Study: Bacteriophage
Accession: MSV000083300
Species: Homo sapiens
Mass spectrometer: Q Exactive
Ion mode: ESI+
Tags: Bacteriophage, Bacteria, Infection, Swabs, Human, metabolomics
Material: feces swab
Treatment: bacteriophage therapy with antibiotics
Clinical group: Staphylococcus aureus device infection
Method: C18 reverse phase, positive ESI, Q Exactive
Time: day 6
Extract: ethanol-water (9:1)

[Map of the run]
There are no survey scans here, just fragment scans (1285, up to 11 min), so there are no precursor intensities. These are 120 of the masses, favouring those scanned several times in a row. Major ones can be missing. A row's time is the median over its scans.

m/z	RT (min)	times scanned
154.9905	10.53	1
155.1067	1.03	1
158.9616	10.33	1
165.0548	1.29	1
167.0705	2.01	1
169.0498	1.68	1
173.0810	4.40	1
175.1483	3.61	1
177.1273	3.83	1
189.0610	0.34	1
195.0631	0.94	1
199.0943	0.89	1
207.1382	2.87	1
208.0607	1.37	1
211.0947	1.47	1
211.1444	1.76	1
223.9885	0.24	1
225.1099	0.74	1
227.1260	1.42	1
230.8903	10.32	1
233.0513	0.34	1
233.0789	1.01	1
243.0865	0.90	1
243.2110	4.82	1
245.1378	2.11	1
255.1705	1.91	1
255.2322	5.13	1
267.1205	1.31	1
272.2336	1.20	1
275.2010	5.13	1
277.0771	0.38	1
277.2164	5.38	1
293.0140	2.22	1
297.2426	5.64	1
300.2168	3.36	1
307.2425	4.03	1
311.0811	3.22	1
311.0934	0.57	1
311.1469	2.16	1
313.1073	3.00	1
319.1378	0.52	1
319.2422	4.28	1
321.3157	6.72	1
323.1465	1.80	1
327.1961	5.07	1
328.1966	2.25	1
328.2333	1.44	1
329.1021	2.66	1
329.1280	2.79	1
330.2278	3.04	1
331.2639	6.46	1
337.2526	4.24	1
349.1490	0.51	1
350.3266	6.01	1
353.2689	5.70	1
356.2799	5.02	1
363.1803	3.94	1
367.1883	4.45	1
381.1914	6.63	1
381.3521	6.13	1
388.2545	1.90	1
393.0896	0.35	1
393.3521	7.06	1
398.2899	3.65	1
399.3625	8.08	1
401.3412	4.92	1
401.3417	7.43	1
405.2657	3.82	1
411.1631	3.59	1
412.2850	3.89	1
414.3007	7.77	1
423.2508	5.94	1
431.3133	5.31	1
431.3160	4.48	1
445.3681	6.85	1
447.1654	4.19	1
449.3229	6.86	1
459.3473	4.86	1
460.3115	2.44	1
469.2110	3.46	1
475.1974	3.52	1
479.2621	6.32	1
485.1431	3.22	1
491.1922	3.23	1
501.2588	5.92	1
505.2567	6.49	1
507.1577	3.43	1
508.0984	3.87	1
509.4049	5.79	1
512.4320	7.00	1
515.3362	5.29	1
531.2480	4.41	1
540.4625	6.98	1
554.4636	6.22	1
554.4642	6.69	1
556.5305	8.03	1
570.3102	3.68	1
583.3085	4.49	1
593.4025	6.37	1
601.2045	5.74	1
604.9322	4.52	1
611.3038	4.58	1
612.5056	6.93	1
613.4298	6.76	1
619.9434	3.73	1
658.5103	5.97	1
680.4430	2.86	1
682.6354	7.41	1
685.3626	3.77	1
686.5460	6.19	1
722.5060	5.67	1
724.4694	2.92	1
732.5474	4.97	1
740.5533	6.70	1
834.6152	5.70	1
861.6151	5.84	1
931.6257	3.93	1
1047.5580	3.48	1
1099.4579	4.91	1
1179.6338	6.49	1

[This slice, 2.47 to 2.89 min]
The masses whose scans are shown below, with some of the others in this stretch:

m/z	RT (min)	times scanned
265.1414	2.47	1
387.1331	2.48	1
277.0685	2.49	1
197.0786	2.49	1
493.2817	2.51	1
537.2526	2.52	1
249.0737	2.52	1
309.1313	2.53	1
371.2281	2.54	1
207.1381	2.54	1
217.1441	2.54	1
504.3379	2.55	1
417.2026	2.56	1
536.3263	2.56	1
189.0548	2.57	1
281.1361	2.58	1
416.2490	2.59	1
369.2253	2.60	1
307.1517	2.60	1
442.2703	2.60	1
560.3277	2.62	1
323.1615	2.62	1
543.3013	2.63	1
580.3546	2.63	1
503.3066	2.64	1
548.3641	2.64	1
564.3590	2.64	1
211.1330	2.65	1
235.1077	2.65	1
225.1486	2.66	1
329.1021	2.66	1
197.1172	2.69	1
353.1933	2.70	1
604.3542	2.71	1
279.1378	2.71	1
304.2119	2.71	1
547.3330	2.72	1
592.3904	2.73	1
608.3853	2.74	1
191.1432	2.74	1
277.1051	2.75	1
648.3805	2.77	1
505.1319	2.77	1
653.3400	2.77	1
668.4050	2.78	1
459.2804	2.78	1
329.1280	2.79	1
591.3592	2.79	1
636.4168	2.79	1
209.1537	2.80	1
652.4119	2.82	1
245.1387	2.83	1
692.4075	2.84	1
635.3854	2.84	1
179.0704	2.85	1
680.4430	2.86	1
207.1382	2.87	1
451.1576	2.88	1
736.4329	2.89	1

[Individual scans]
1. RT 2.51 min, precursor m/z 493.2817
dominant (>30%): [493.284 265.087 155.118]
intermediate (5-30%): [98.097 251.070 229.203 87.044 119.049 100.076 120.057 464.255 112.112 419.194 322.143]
[M+H]+ of C28H36N4O4; a weak lead is O=C1C2c3cc(ccc3OC2c2ccc(O)cc2)C2CC(O)=NCCCN1CCCCNCCCN2 or something close to it. (p = 0.52). Likely class: 2-arylbenzofuran flavonoids.
Fragment ions:
- 493.284 = precursor
- 464.255 = C27H34N3O4+ (loss of CH3N)
- 322.143 = C20H20NO3+
- 265.087 = C17H13O3+
- 251.070 = C16H11O3+
- 229.203 = C11H25N4O+
- 155.118 = C8H15N2O+
- 120.057 = C8H8O+•
- 119.049 = C8H7O+
- 112.112 = C7H14N+
- 100.076 = C5H10NO+
- 98.097 = C6H12N+
- 87.044 = C4H7O2+
Chance of each structure for C28H36N4O4 [M+H]+:
- O=C1C2c3cc(ccc3OC2c2ccc(O)cc2)C2CC(O)=NCCCN1CCCCNCCCN2: 0.35
- O=C1CC2NCCCNCCCCN(CCCN1)C(=O)C=Cc1ccc(O)c(c1)Oc1ccc2cc1: 0.12
- O=C1CC2NCCCNCCCCN(CCCN1)C(=O)C1c3c(cccc32)OC1c1ccc(O)cc1: 0.11
- O=C1CC2NCCCCNCCCN(CCCN1)C(=O)C1c3cc2ccc3OC1c1ccc(O)cc1: 0.06
- something else: 0.36

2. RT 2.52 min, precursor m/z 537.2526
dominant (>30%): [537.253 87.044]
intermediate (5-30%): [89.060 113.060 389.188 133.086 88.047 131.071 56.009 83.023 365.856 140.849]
Fragments with one fitting formula: 133.086 C6H13O3+, 113.060 C6H9O2+, 89.060 C4H9O2+, 87.044 C4H7O2+. Possible markers: 89.060 (polyethylene glycol unit).

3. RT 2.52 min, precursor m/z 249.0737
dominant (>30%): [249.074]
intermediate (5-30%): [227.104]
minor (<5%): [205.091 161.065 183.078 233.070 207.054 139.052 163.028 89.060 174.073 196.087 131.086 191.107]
The ion is C11H14NaO5+. This ion alone may not settle the call.

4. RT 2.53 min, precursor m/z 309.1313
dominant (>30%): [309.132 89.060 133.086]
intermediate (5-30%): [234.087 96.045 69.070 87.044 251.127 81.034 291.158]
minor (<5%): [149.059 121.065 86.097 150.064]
Tentative composition C14H22NaO6+. This scan alone may not settle the call. (p = 0.84).
Fragment ions:
- 309.132 = precursor
- 251.127 = C12H20NaO4+ (loss of C2H2O2)
- 234.087 = C11H15NaO4+•
- 149.059 = C9H9O2+
- 133.086 = C6H13O3+
- 121.065 = C8H9O+
- 89.060 = C4H9O2+
- 87.044 = C4H7O2+
- 81.034 = C5H5O+
- 69.070 = C5H9+

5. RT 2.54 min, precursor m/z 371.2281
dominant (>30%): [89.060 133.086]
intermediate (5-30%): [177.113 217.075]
The ion is C16H35O9+. (p = 0.99). Likely class: Organooxygen compounds.
Fragment ions:
- 177.113 = C8H17O4+
- 133.086 = C6H13O3+
- 89.060 = C4H9O2+

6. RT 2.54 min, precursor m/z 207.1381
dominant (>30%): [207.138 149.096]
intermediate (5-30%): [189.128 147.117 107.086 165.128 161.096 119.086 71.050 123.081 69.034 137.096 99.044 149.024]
Likely formula C13H18O2 ([M+H]+, ion C13H19O2+). (p = 0.79).
Fragment ions:
- 207.138 = precursor
- 189.128 = C13H17O+ (loss of H2O)
- 165.128 = C11H17O+ (loss of C2H2O)
- 161.096 = C11H13O+ (loss of C2H6O)
- 149.096 = C10H13O+ (loss of C3H6O)
- 147.117 = C11H15+ (loss of C2H4O2)
- 137.096 = C9H13O+ (loss of C4H6O)
- 123.081 = C8H11O+ (loss of C5H8O)
- 119.086 = C9H11+ (loss of C4H8O2)
- 107.086 = C8H11+
- 99.044 = C5H7O2+
- 71.050 = C4H7O+
- 69.034 = C4H5O+
Chance of each structure for C13H18O2 [M+H]+:
- 4-Oxo-b-ionone, CC(=O)C=CC1=C(C)C(=O)CCC1(C)C: 0.07
- CC1=CCC2(O1)C(C)=CC(=O)CC2(C)C: 0.06
- 3,5,5-trimethyl-4-[(E)-3-oxobut-1-enyl]cyclohex-3-en-1-one, CC(=O)C=CC1=C(C)CC(=O)CC1(C)C: 0.05
- something else: 0.82

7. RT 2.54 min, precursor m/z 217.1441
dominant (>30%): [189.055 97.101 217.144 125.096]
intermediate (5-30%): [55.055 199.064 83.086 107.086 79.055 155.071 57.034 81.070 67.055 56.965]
The ion is C11H21O4+. (p = 1.00).
Fragment ions:
- 217.144 = precursor
- 155.071 = C8H11O3+
- 125.096 = C8H13O+ (loss of C3H8O3)
- 107.086 = C8H11+
- 97.101 = C7H13+
- 83.086 = C6H11+
- 81.070 = C6H9+
- 79.055 = C6H7+
- 67.055 = C5H7+
- 57.034 = C3H5O+
- 55.055 = C4H7+

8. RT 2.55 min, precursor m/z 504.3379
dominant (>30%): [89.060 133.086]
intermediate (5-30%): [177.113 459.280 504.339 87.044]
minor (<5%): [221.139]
Tentatively CCOCCOCCOCCOCCOCCOCCOCCOCCOCCOCCO (C22H46O11, [M+NH4]+). (p = 0.64). Likely class: Organooxygen compounds.
Fragment ions:
- 504.339 = precursor
- 459.280 = C20H43O11+ (loss of C2H7N)
- 221.139 = C10H21O5+
- 177.113 = C8H17O4+
- 133.086 = C6H13O3+
- 89.060 = C4H9O2+
- 87.044 = C4H7O2+
Chance of each structure for C22H46O11 [M+NH4]+:
- CCOCCOCCOCCOCCOCCOCCOCCOCCOCCOCCO: 0.64
- OCCOCCOCCOCCOCCCCOCCOCCOCCOCCOCCO: 0.03
- something else: 0.33

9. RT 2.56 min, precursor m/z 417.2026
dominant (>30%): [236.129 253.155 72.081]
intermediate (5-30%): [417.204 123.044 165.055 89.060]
Likely formula C22H28N2O6 ([M+H]+, ion C22H29N2O6+). (p = 0.98). Likely class: Phenols.
Fragment ions:
- 417.204 = precursor
- 253.155 = C13H21N2O3+
- 236.129 = C13H18NO3+
- 165.055 = C9H9O3+
- 123.044 = C7H7O2+
- 72.081 = C4H10N+
Chance of each structure for C22H28N2O6 [M+H]+:
- O=C(CCc1ccc(O)c(O)c1)NCCCCNC(=O)CCc1ccc(O)c(O)c1 (in silico): 0.20
- O=C(CCc1ccc(O)cc1O)NCCCCNC(=O)CCc1ccc(O)cc1O: 0.04
- something else: 0.76

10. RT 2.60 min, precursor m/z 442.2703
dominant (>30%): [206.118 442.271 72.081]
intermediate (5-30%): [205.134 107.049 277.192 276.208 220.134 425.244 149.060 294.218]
Likely formula C25H35N3O4 ([M+H]+, ion C25H36N3O4+). (p = 0.97).
Fragment ions:
- 442.271 = precursor
- 425.244 = C25H33N2O4+ (loss of NH3)
- 294.218 = C16H28N3O2+
- 277.192 = C16H25N2O2+
- 276.208 = C16H26N3O+
- 220.134 = C13H18NO2+
- 206.118 = C12H16NO2+
- 205.134 = C12H17N2O+
- 149.060 = C9H9O2+
- 107.049 = C7H7O+
- 72.081 = C4H10N+
Chance of each structure for C25H35N3O4 [M+H]+:
- NCCCCN(CCCNC(=O)CCc1ccc(O)cc1)C(=O)CCc1ccc(O)cc1 (in silico): 0.17
- O=C(CCc1ccc(O)cc1)NCCCCNCCCNC(=O)CCc1ccc(O)cc1 (in silico): 0.03
- something else: 0.80

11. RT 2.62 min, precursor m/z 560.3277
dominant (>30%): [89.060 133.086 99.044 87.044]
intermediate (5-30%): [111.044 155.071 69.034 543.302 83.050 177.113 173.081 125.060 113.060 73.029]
Likely formula C24H46O13 ([M+NH4]+, ion C24H50NO13+). (p = 0.98).
Fragment ions:
- 543.302 = C24H47O13+ (loss of NH3)
- 177.113 = C8H17O4+
- 173.081 = C8H13O4+
- 155.071 = C8H11O3+
- 133.086 = C6H13O3+
- 125.060 = C7H9O2+
- 113.060 = C6H9O2+
- 111.044 = C6H7O2+
- 99.044 = C5H7O2+
- 89.060 = C4H9O2+
- 87.044 = C4H7O2+
- 83.050 = C5H7O+
- 73.029 = C3H5O2+
- 69.034 = C4H5O+

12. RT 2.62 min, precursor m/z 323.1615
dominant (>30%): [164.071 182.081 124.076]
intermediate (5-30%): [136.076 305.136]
Tentative composition C16H23N2O5+. (p = 0.51).
Fragment ions:
- 182.081 = C9H12NO3+
- 164.071 = C9H10NO2+
- 136.076 = C8H10NO+
- 124.076 = C7H10NO+

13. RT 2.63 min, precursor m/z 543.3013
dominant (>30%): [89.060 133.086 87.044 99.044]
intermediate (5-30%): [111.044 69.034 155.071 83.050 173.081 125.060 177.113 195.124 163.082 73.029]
Elutes with scan 11, and the two masses fit one molecule, C24H46O13, as [M+NH4]+ there and [M+H]+ here. The ion is then C24H47O13+.
Fragment ions:
- 177.113 = C8H17O4+
- 173.081 = C8H13O4+
- 155.071 = C8H11O3+
- 133.086 = C6H13O3+
- 125.060 = C7H9O2+
- 111.044 = C6H7O2+
- 99.044 = C5H7O2+
- 89.060 = C4H9O2+
- 87.044 = C4H7O2+
- 83.050 = C5H7O+
- 73.029 = C3H5O2+
- 69.034 = C4H5O+
Chance of each structure for C24H46O13 [M+H]+:
- OCCOCCOCCOCCOCCOC1COC2C(OCCOCCOCCOCCO)COC12 (in silico): 0.09
- O=C(O)CCCCC(=O)OCCOCCOCCOCCOCCOCCOCCOCCOCCO: 0.04
- something else: 0.87

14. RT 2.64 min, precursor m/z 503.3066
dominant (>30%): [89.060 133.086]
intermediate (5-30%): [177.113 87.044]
C22H46O12, seen as [M+H]+. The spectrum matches undecaethylene glycol, C(COCCOCCOCCOCCOCCOCCOCCOCCOCCO)OCCO (MSI level 2). A positional isomer or stereoisomer could give the same spectrum. Compound class: Organooxygen compounds.
Fragment ions:
- 177.113 = C8H17O4+ from *CCOCCOCCOCCO
- 133.086 = C6H13O3+ from *CCOCCOCCO
- 89.060 = C4H9O2+ from *CCOCCO
- 87.044 = C4H7O2+

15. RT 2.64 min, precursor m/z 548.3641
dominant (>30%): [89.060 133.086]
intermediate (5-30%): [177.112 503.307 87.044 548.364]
Likely formula C24H50O12 ([M+NH4]+, ion C24H54NO12+). (p = 0.95).
Fragment ions:
- 548.364 = precursor
- 503.307 = C22H47O12+ (loss of C2H7N)
- 177.112 = C8H17O4+
- 133.086 = C6H13O3+
- 89.060 = C4H9O2+
- 87.044 = C4H7O2+
Chance of each structure for C24H50O12 [M+NH4]+:
- CCOCCOCCOCCOCCOCCOCCOCCOCCOCCOCCOCCO (in silico): 0.13
- something else: 0.87

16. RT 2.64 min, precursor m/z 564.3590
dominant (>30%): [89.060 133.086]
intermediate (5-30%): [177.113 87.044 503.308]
Tentative: dodecaethylene glycol (C24H50O13, [M+NH4]+), OCCOCCOCCOCCOCCOCCOCCOCCOCCOCCOCCOCCO, or a close isomer. (Organic oxygen compounds > Organooxygen compounds).
Fragment ions:
- 177.113 = C8H17O4+
- 133.086 = C6H13O3+
- 89.060 = C4H9O2+
- 87.044 = C4H7O2+

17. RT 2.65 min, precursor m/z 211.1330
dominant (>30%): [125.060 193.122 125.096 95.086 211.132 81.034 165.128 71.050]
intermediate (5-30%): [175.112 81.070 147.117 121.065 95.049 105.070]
The ion is C12H19O3+. (p = 1.00).
Fragment ions:
- 211.132 = precursor
- 193.122 = C12H17O2+ (loss of H2O)
- 175.112 = C12H15O+ (loss of 2 H2O)
- 165.128 = C11H17O+ (loss of CH2O2)
- 147.117 = C11H15+ (loss of CH2O2 + H2O)
- 125.096 = C8H13O+ (loss of C4H6O2)
- 125.060 = C7H9O2+ (loss of C5H10O)
- 121.065 = C8H9O+ (loss of C4H10O2)
- 105.070 = C8H9+
- 95.086 = C7H11+
- 95.049 = C6H7O+
- 81.070 = C6H9+
- 81.034 = C5H5O+
- 71.050 = C4H7O+
Chance of each structure for C12H18O3 [M+H]+:
- Pestatheranone A, CCCC(=O)CCCC1=C(C)C(=O)OC1: 0.15
- something else: 0.85

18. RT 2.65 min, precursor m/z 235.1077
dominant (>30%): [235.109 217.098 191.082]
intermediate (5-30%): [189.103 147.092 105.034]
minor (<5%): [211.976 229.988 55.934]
Tentatively 4-(2-hydroxyethyl)-6,7-dimethyl-1H-quinoxaline-2,3-dione, Cc1cc2[nH]c(=O)c(=O)n(CCO)c2cc1C (C12H14N2O3, [M+H]+). (p = 0.53).
Fragment ions:
- 235.109 = precursor
- 217.098 = C12H13N2O2+ (loss of H2O)
- 191.082 = C10H11N2O2+ (loss of C2H4O)
- 189.103 = C11H13N2O+ (loss of CH2O2)
- 147.092 = C9H11N2+ (loss of C3H4O3)
- 105.034 = C7H5O+
Chance of each structure for C12H14N2O3 [M+H]+:
- 4-(2-hydroxyethyl)-6,7-dimethyl-1H-quinoxaline-2,3-dione, Cc1cc2[nH]c(=O)c(=O)n(CCO)c2cc1C: 0.53
- something else: 0.47

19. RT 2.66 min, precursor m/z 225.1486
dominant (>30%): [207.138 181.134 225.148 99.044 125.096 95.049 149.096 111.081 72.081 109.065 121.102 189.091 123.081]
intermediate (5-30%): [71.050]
Likely formula C13H20O3 ([M+H]+, ion C13H21O3+). (p = 0.92).
Fragment ions:
- 225.148 = precursor
- 207.138 = C13H19O2+ (loss of H2O)
- 149.096 = C10H13O+ (loss of C3H8O2)
- 125.096 = C8H13O+
- 123.081 = C8H11O+
- 121.102 = C9H13+
- 111.081 = C7H11O+
- 109.065 = C7H9O+
- 99.044 = C5H7O2+
- 95.049 = C6H7O+
- 71.050 = C4H7O+

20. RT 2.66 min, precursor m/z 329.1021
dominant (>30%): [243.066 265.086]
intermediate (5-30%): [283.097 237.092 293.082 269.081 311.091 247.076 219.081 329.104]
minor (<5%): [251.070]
Likely formula C18H16O6 ([M+H]+, ion C18H17O6+). (p = 0.84).
Fragment ions:
- 329.104 = precursor
- 311.091 = C18H15O5+ (loss of H2O)
- 293.082 = C18H13O4+ (loss of 2 H2O)
- 283.097 = C17H15O4+ (loss of CH2O2)
- 269.081 = C16H13O4+ (loss of C2H4O2)
- 265.086 = C17H13O3+ (loss of CH2O2 + H2O)
- 251.070 = C16H11O3+ (loss of C2H6O3)
- 247.076 = C17H11O2+
- 243.066 = C14H11O4+ (loss of C4H6O2)
- 237.092 = C16H13O2+ (loss of C2H4O4)
- 219.081 = C16H11O+

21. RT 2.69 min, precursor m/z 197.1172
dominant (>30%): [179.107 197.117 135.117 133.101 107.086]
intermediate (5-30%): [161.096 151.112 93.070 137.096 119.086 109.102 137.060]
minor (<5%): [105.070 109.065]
C11H16O3, seen as [M+H]+. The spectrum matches Loliolide, CC1(C)CC(O)CC2(C)OC(=O)C=C12 (MSI level 2). No standard was run, so an isomer is possible. Compound class: Organoheterocyclic compounds / Benzofurans.
Fragment ions:
- 197.117 = precursor
- 179.107 = C11H15O2+ (loss of H2O)
- 161.096 = C11H13O+ (loss of 2 H2O)
- 151.112 = C10H15O+ (loss of CH2O2)
- 137.096 = C9H13O+ (loss of C2H4O2)
- 137.060 = C8H9O2+ (loss of C3H8O)
- 135.117 = C10H15+ (loss of CH2O3)
- 133.101 = C10H13+ (loss of CH2O2 + H2O)
- 119.086 = C9H11+ (loss of C2H6O3)
- 109.102 = C8H13+ (loss of C3H4O3)
- 109.065 = C7H9O+ (loss of C4H8O2)
- 107.086 = C8H11+ (loss of C3H6O3)
- 105.070 = C8H9+ (loss of C3H8O3)
- 93.070 = C7H9+

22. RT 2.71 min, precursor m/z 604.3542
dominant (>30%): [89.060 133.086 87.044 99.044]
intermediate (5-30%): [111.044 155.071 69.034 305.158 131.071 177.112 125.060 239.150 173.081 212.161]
Likely formula C26H50O14 ([M+NH4]+, ion C26H54NO14+). (p = 0.93).
Fragment ions:
- 177.112 = C8H17O4+
- 173.081 = C8H13O4+
- 155.071 = C8H11O3+
- 133.086 = C6H13O3+
- 131.071 = C6H11O3+
- 125.060 = C7H9O2+
- 111.044 = C6H7O2+
- 99.044 = C5H7O2+
- 89.060 = C4H9O2+
- 87.044 = C4H7O2+
- 69.034 = C4H5O+

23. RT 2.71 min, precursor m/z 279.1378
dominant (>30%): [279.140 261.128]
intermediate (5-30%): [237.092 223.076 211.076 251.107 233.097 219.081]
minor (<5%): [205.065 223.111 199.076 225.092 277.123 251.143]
The ion is C19H19O2+. (p = 1.00).
Fragment ions:
- 279.140 = precursor
- 261.128 = C19H17O+ (loss of H2O)
- 251.143 = C18H19O+ (loss of CO)
- 251.107 = C17H15O2+ (loss of C2H4)
- 237.092 = C16H13O2+ (loss of C3H6)
- 233.097 = C17H13O+ (loss of C2H6O)
- 225.092 = C15H13O2+ (loss of C4H6)
- 223.076 = C15H11O2+ (loss of C4H8)
- 219.081 = C16H11O+ (loss of C3H8O)
- 211.076 = C14H11O2+ (loss of C5H8)
- 205.065 = C15H9O+ (loss of C4H10O)
- 199.076 = C13H11O2+ (loss of C6H8)

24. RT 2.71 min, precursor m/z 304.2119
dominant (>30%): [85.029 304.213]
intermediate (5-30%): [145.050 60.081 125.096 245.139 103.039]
[M+H]+ of CAR 8:0;O, C15H29NO5 (rule-based lipid annotation). The places of the oxygens and of any double bond are not determined.
Fragment ions:
- 304.213 = precursor
- 245.139 = C12H21O5+ (loss of C3H9N)
- 145.050 = C6H9O4+
- 125.096 = C8H13O+
- 103.039 = C4H7O3+
- 85.029 = C4H5O2+
- 60.081 = C3H10N+

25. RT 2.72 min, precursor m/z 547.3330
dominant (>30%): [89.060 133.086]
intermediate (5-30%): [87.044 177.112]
Appears at about the same time as scan 16, and the two masses fit one molecule, C24H50O13, as [M+NH4]+ there and [M+H]+ here. Tentatively dodecaethylene glycol, OCCOCCOCCOCCOCCOCCOCCOCCOCCOCCOCCOCCO (C24H50O13, [M+H]+). (p = 0.60). Likely class: Organooxygen compounds.
Fragment ions:
- 177.112 = C8H17O4+
- 133.086 = C6H13O3+
- 89.060 = C4H9O2+
- 87.044 = C4H7O2+
Chance of each structure for C24H50O13 [M+H]+:
- dodecaethylene glycol, OCCOCCOCCOCCOCCOCCOCCOCCOCCOCCOCCOCCO: 0.60
- something else: 0.40

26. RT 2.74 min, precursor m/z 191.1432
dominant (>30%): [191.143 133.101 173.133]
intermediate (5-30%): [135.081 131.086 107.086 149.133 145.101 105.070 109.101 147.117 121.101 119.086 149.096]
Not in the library, but it fragments like b-Caryophyllene oxide (C=C1CCC2OC2(C)CCC2C1CC2(C)C) offset by -30.0470 = -C2H6. Ion C13H19O+, neutral C13H18O. The formula is firmer than the structure.
Fragment ions:
- 191.143 = precursor
- 173.133 = C13H17+ (loss of H2O)
- 149.133 = C11H17+ (loss of C2H2O)
- 149.096 = C10H13O+ (loss of C3H6)
- 147.117 = C11H15+ (loss of C2H4O)
- 145.101 = C11H13+ (loss of C2H6O)
- 135.081 = C9H11O+ (loss of C4H8)
- 133.101 = C10H13+ (loss of C3H6O)
- 131.086 = C10H11+ (loss of C3H8O)
- 121.101 = C9H13+ (loss of C4H6O)
- 119.086 = C9H11+ (loss of C4H8O)
- 109.101 = C8H13+ (loss of C5H6O)
- 107.086 = C8H11+ (loss of C5H8O)
- 105.070 = C8H9+ (loss of C5H10O)

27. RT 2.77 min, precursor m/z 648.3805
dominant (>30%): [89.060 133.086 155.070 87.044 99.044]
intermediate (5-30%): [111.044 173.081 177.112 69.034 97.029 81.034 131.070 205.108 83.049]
Likely formula C28H54O15 ([M+NH4]+, ion C28H58NO15+). (p = 0.94).
Fragment ions:
- 205.108 = C9H17O5+
- 177.112 = C8H17O4+
- 173.081 = C8H13O4+
- 155.070 = C8H11O3+
- 133.086 = C6H13O3+
- 131.070 = C6H11O3+
- 111.044 = C6H7O2+
- 99.044 = C5H7O2+
- 97.029 = C5H5O2+
- 89.060 = C4H9O2+
- 87.044 = C4H7O2+
- 83.049 = C5H7O+
- 81.034 = C5H5O+
- 69.034 = C4H5O+
Chance of each structure for C28H54O15 [M+NH4]+:
- OCCOCCOCCOCCOCCOCCOC1COC2C(OCCOCCOCCOCCOCCO)COC12 (in silico): 0.14
- something else: 0.86

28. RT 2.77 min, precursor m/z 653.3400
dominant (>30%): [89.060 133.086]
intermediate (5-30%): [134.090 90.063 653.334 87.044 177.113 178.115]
Fragments with one fitting formula: 133.086 C6H13O3+, 89.060 C4H9O2+, 87.044 C4H7O2+. Possible markers: 133.086 (polyethylene glycol unit), 89.060 (polyethylene glycol unit). Candidate ion formulas, none certain: C30H53O15+, score 0.33.

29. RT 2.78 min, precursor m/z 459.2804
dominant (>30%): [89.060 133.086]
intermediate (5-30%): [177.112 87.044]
[M+H]+ of C20H42O11: decaethylene glycol, OCCOCCOCCOCCOCCOCCOCCOCCOCCOCCO. (p = 0.92).
Fragment ions:
- 177.112 = C8H17O4+ from *CCOCCOCCOCCO
- 133.086 = C6H13O3+ from *CCOCCOCCO
- 89.060 = C4H9O2+ from *CCOCCO
- 87.044 = C4H7O2+
Chance of each structure for C20H42O11 [M+H]+:
- decaethylene glycol, OCCOCCOCCOCCOCCOCCOCCOCCOCCOCCO: 0.92
- something else: 0.08

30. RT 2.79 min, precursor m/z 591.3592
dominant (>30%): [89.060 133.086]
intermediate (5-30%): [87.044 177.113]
Level 2: HO-PEG13-OH | C26H54O14 | [M+H]+ | OCCOCCOCCOCCOCCOCCOCCOCCOCCOCCOCCOCCOCCO Stereochemistry is not determined.
Fragment ions:
- 177.113 = C8H17O4+ from *CCOCCOCCOCCO
- 133.086 = C6H13O3+ from *CCOCCOCCO
- 89.060 = C4H9O2+ from *CCOCCO
- 87.044 = C4H7O2+

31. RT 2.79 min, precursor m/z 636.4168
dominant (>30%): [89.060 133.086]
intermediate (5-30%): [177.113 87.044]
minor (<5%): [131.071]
Likely formula C28H58O14 ([M+NH4]+, ion C28H62NO14+). (p = 0.94). Likely class: Organooxygen compounds.
Fragment ions:
- 177.113 = C8H17O4+
- 133.086 = C6H13O3+
- 131.071 = C6H11O3+
- 89.060 = C4H9O2+
- 87.044 = C4H7O2+
Chance of each structure for C28H58O14 [M+NH4]+:
- CCOCCOCCOCCOCCOCCOCCOCCOCCOCCOCCOCCOCCOCCO: 0.19
- OCCOCCOCCOCCOCCOCCOCCCCOCCOCCOCCOCCOCCOCCO (in silico): 0.13
- something else: 0.68

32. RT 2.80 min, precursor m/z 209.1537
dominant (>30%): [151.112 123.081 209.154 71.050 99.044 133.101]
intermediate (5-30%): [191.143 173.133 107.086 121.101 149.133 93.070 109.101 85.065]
Likely formula C13H20O2 ([M+H]+, ion C13H21O2+). (p = 0.80).
Fragment ions:
- 209.154 = precursor
- 191.143 = C13H19O+ (loss of H2O)
- 173.133 = C13H17+ (loss of 2 H2O)
- 151.112 = C10H15O+ (loss of C3H6O)
- 149.133 = C11H17+ (loss of C2H4O2)
- 133.101 = C10H13+ (loss of C3H8O2)
- 123.081 = C8H11O+ (loss of C5H10O)
- 121.101 = C9H13+ (loss of C4H8O2)
- 109.101 = C8H13+
- 107.086 = C8H11+
- 99.044 = C5H7O2+
- 93.070 = C7H9+
- 85.065 = C5H9O+
- 71.050 = C4H7O+
Chance of each structure for C13H20O2 [M+H]+:
- CC(=O)C=CC12OC1(C)CCCC2(C)C: 0.16
- 3,5,5-trimethyl-4-(3-oxobutyl)cyclohex-2-en-1-one, CC(=O)CCC1C(C)=CC(=O)CC1(C)C: 0.09
- something else: 0.75

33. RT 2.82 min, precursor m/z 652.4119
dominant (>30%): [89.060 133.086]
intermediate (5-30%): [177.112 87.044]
Formula C28H58O15, ion [M+NH4]+. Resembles HO-PEG14-OH (OCCOCCOCCOCCOCCOCCOCCOCCOCCOCCOCCOCCOCCOCCO) but not peak for peak; possibly an isomer.
Fragment ions:
- 177.112 = C8H17O4+
- 133.086 = C6H13O3+
- 89.060 = C4H9O2+
- 87.044 = C4H7O2+

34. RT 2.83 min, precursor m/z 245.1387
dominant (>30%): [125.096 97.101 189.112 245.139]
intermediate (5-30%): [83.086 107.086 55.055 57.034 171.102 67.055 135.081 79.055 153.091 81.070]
Level 3: related to the [M+H]+ ion of Diethyl 2-methyl-3-oxosuccinate, CCOC(=O)C(=O)C(C)C(=O)OCC, with +C3H6 (+42.0470 Da). That gives C12H20O5 ([M+H]+). Treat the relationship as a lead only.
Fragment ions:
- 245.139 = precursor
- 189.112 = C9H17O4+ (loss of C3H4O)
- 171.102 = C9H15O3+ (loss of C3H6O2)
- 153.091 = C9H13O2+ (loss of C3H8O3)
- 135.081 = C9H11O+
- 125.096 = C8H13O+
- 107.086 = C8H11+
- 97.101 = C7H13+
- 83.086 = C6H11+
- 81.070 = C6H9+
- 79.055 = C6H7+
- 67.055 = C5H7+
- 57.034 = C3H5O+
- 55.055 = C4H7+

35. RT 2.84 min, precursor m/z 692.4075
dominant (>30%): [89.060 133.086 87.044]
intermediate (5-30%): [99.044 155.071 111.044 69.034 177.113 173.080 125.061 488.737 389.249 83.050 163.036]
Likely formula C30H58O16 ([M+NH4]+, ion C30H62NO16+). (p = 0.95).
Fragment ions:
- 177.113 = C8H17O4+
- 173.080 = C8H13O4+
- 155.071 = C8H11O3+
- 133.086 = C6H13O3+
- 125.061 = C7H9O2+
- 111.044 = C6H7O2+
- 99.044 = C5H7O2+
- 89.060 = C4H9O2+
- 87.044 = C4H7O2+
- 83.050 = C5H7O+
- 69.034 = C4H5O+

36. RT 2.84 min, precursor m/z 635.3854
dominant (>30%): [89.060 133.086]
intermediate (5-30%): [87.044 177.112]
Appears at about the same time as scan 33, and together they fit one molecule, C28H58O15, as [M+NH4]+ there and [M+H]+ here. Likely HO-PEG14-OH, OCCOCCOCCOCCOCCOCCOCCOCCOCCOCCOCCOCCOCCOCCO (C28H58O15, [M+H]+). (p = 0.83). Likely class: Organooxygen compounds.
Fragment ions:
- 177.112 = C8H17O4+ from *CCOCCOCCOCCO
- 133.086 = C6H13O3+ from *CCOCCOCCO
- 89.060 = C4H9O2+ from *CCOCCO
- 87.044 = C4H7O2+
Chance of each structure for C28H58O15 [M+H]+:
- HO-PEG14-OH, OCCOCCOCCOCCOCCOCCOCCOCCOCCOCCOCCOCCOCCOCCO: 0.83
- something else: 0.17

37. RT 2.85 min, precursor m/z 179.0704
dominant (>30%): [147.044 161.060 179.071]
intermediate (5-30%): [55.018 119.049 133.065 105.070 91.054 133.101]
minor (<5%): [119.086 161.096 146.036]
[M+H]+, C10H10O3, COc1cc(C=CC=O)ccc1O, Coniferyl aldehyde [level 2] Isomers are not excluded. Class: Benzenoids > Phenols.
Fragment ions:
- 179.071 = precursor
- 161.060 = C10H9O2+ (loss of H2O)
- 147.044 = C9H7O2+ coumaroyl acylium
- 133.065 = C9H9O+ (loss of CH2O2)
- 119.049 = C8H7O+ (loss of C2H4O2)
- 105.070 = C8H9+ (loss of C2H2O3)
- 91.054 = C7H7+ benzyl/tropylium
- 55.018 = C3H3O+

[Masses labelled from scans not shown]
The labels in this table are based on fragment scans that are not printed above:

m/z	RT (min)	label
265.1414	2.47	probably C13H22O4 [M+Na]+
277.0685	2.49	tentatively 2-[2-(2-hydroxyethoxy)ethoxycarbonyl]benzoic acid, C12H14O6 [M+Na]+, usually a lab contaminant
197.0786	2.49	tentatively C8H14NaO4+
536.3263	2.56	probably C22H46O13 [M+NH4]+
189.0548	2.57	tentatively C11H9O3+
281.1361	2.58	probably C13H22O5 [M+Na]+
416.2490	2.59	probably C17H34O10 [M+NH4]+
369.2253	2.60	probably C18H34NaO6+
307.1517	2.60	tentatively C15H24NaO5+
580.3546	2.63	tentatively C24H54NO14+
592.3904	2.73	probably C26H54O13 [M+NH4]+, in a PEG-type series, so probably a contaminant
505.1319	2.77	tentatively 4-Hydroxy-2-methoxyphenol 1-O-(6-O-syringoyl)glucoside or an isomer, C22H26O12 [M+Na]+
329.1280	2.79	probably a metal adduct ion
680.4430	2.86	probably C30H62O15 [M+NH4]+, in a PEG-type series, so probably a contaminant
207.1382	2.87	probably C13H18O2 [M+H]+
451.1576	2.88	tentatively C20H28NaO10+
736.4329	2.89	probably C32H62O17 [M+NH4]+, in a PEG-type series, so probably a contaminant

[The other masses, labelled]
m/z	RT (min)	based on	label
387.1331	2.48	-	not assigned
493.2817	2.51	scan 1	tentatively O=C1C2c3cc(ccc3OC2c2ccc(O)cc2)C2CC(O)=NCCCN1CCCCNCCCN2 or an isomer, C28H36N4O4 [M+H]+
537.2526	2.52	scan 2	not assigned
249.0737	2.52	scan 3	probably C11H14NaO5+
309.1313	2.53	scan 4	tentatively C14H22NaO6+
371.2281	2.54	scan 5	C16H35O9+
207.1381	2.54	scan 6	probably C13H18O2 [M+H]+
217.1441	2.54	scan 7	C11H21O4+
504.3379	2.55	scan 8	tentatively CCOCCOCCOCCOCCOCCOCCOCCOCCOCCOCCO, C22H46O11 [M+NH4]+, usually a lab contaminant
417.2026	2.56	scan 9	probably C22H28N2O6 [M+H]+
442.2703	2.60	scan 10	probably C25H35N3O4 [M+H]+
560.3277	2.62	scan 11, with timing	probably [M+NH4]+ of the molecule that gives 543.3013 (C24H46O13)
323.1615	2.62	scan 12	tentatively C16H23N2O5+
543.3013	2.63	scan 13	probably C24H46O13 [M+H]+
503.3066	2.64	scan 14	putatively undecaethylene glycol, C22H46O12 [M+H]+, usually a lab contaminant
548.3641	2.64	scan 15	probably C24H50O12 [M+NH4]+, in a PEG-type series, so probably a contaminant
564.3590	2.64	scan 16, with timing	probably [M+NH4]+ of the molecule that gives 547.3330 (tentatively dodecaethylene glycol), usually a lab contaminant
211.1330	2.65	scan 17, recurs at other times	C12H19O3+ (perhaps background, or a peak's tail)
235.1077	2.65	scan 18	tentatively 4-(2-hydroxyethyl)-6,7-dimethyl-1H-quinoxaline-2,3-dione, C12H14N2O3 [M+H]+
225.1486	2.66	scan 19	probably C13H20O3 [M+H]+
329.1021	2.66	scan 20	probably C18H16O6 [M+H]+
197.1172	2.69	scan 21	putatively Loliolide, C11H16O3 [M+H]+
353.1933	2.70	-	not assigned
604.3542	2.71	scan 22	probably C26H50O14 [M+NH4]+, in a PEG-type series, so probably a contaminant
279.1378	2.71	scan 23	C19H19O2+
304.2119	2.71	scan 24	CAR 8:0;O, C15H29NO5 [M+H]+
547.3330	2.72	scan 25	tentatively dodecaethylene glycol, C24H50O13 [M+H]+, usually a lab contaminant
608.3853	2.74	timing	probably [M+NH4]+ of the molecule that gives 591.3592 (putatively HO-PEG13-OH), usually a lab contaminant
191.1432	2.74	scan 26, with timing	probably [M+H-H2O]+ of the molecule that gives 209.1537 (C13H20O2)
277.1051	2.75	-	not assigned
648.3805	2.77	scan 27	probably C28H54O15 [M+NH4]+, in a PEG-type series, so probably a contaminant
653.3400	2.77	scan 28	not assigned
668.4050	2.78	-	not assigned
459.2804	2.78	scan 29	decaethylene glycol, C20H42O11 [M+H]+, usually a lab contaminant
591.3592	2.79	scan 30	putatively HO-PEG13-OH, C26H54O14 [M+H]+, usually a lab contaminant
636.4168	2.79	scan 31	probably C28H58O14 [M+NH4]+, in a PEG-type series, so probably a contaminant
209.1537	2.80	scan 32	probably C13H20O2 [M+H]+
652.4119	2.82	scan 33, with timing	probably [M+NH4]+ of the molecule that gives 635.3854 (likely HO-PEG14-OH), usually a lab contaminant
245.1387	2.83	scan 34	probably C12H20O5 [M+H]+
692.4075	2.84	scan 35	probably C30H58O16 [M+NH4]+, in a PEG-type series, so probably a contaminant
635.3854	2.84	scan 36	likely HO-PEG14-OH, C28H58O15 [M+H]+, usually a lab contaminant
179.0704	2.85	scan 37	putatively Coniferyl aldehyde, C10H10O3 [M+H]+

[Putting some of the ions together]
- At 2.63 min, 2 masses probably come from one molecule, C24H46O13: 543.3013 [M+H]+ and 560.3277 [M+NH4]+.
- At 2.72 min, 2 masses probably come from one molecule, tentatively dodecaethylene glycol (C24H50O13), usually a lab contaminant: 547.3330 [M+H]+ and 564.3590 [M+NH4]+.
- At 2.79 min, 2 masses probably come from one molecule, putatively HO-PEG13-OH (C26H54O14), usually a lab contaminant: 591.3592 [M+H]+ and 608.3853 [M+NH4]+.
- At 2.80 min, 2 masses probably come from one molecule, C13H20O2: 209.1537 [M+H]+ and 191.1432 [M+H-H2O]+.
- At 2.84 min, 2 masses probably come from one molecule, likely HO-PEG14-OH (C28H58O15), usually a lab contaminant: 635.3854 [M+H]+ and 652.4119 [M+NH4]+.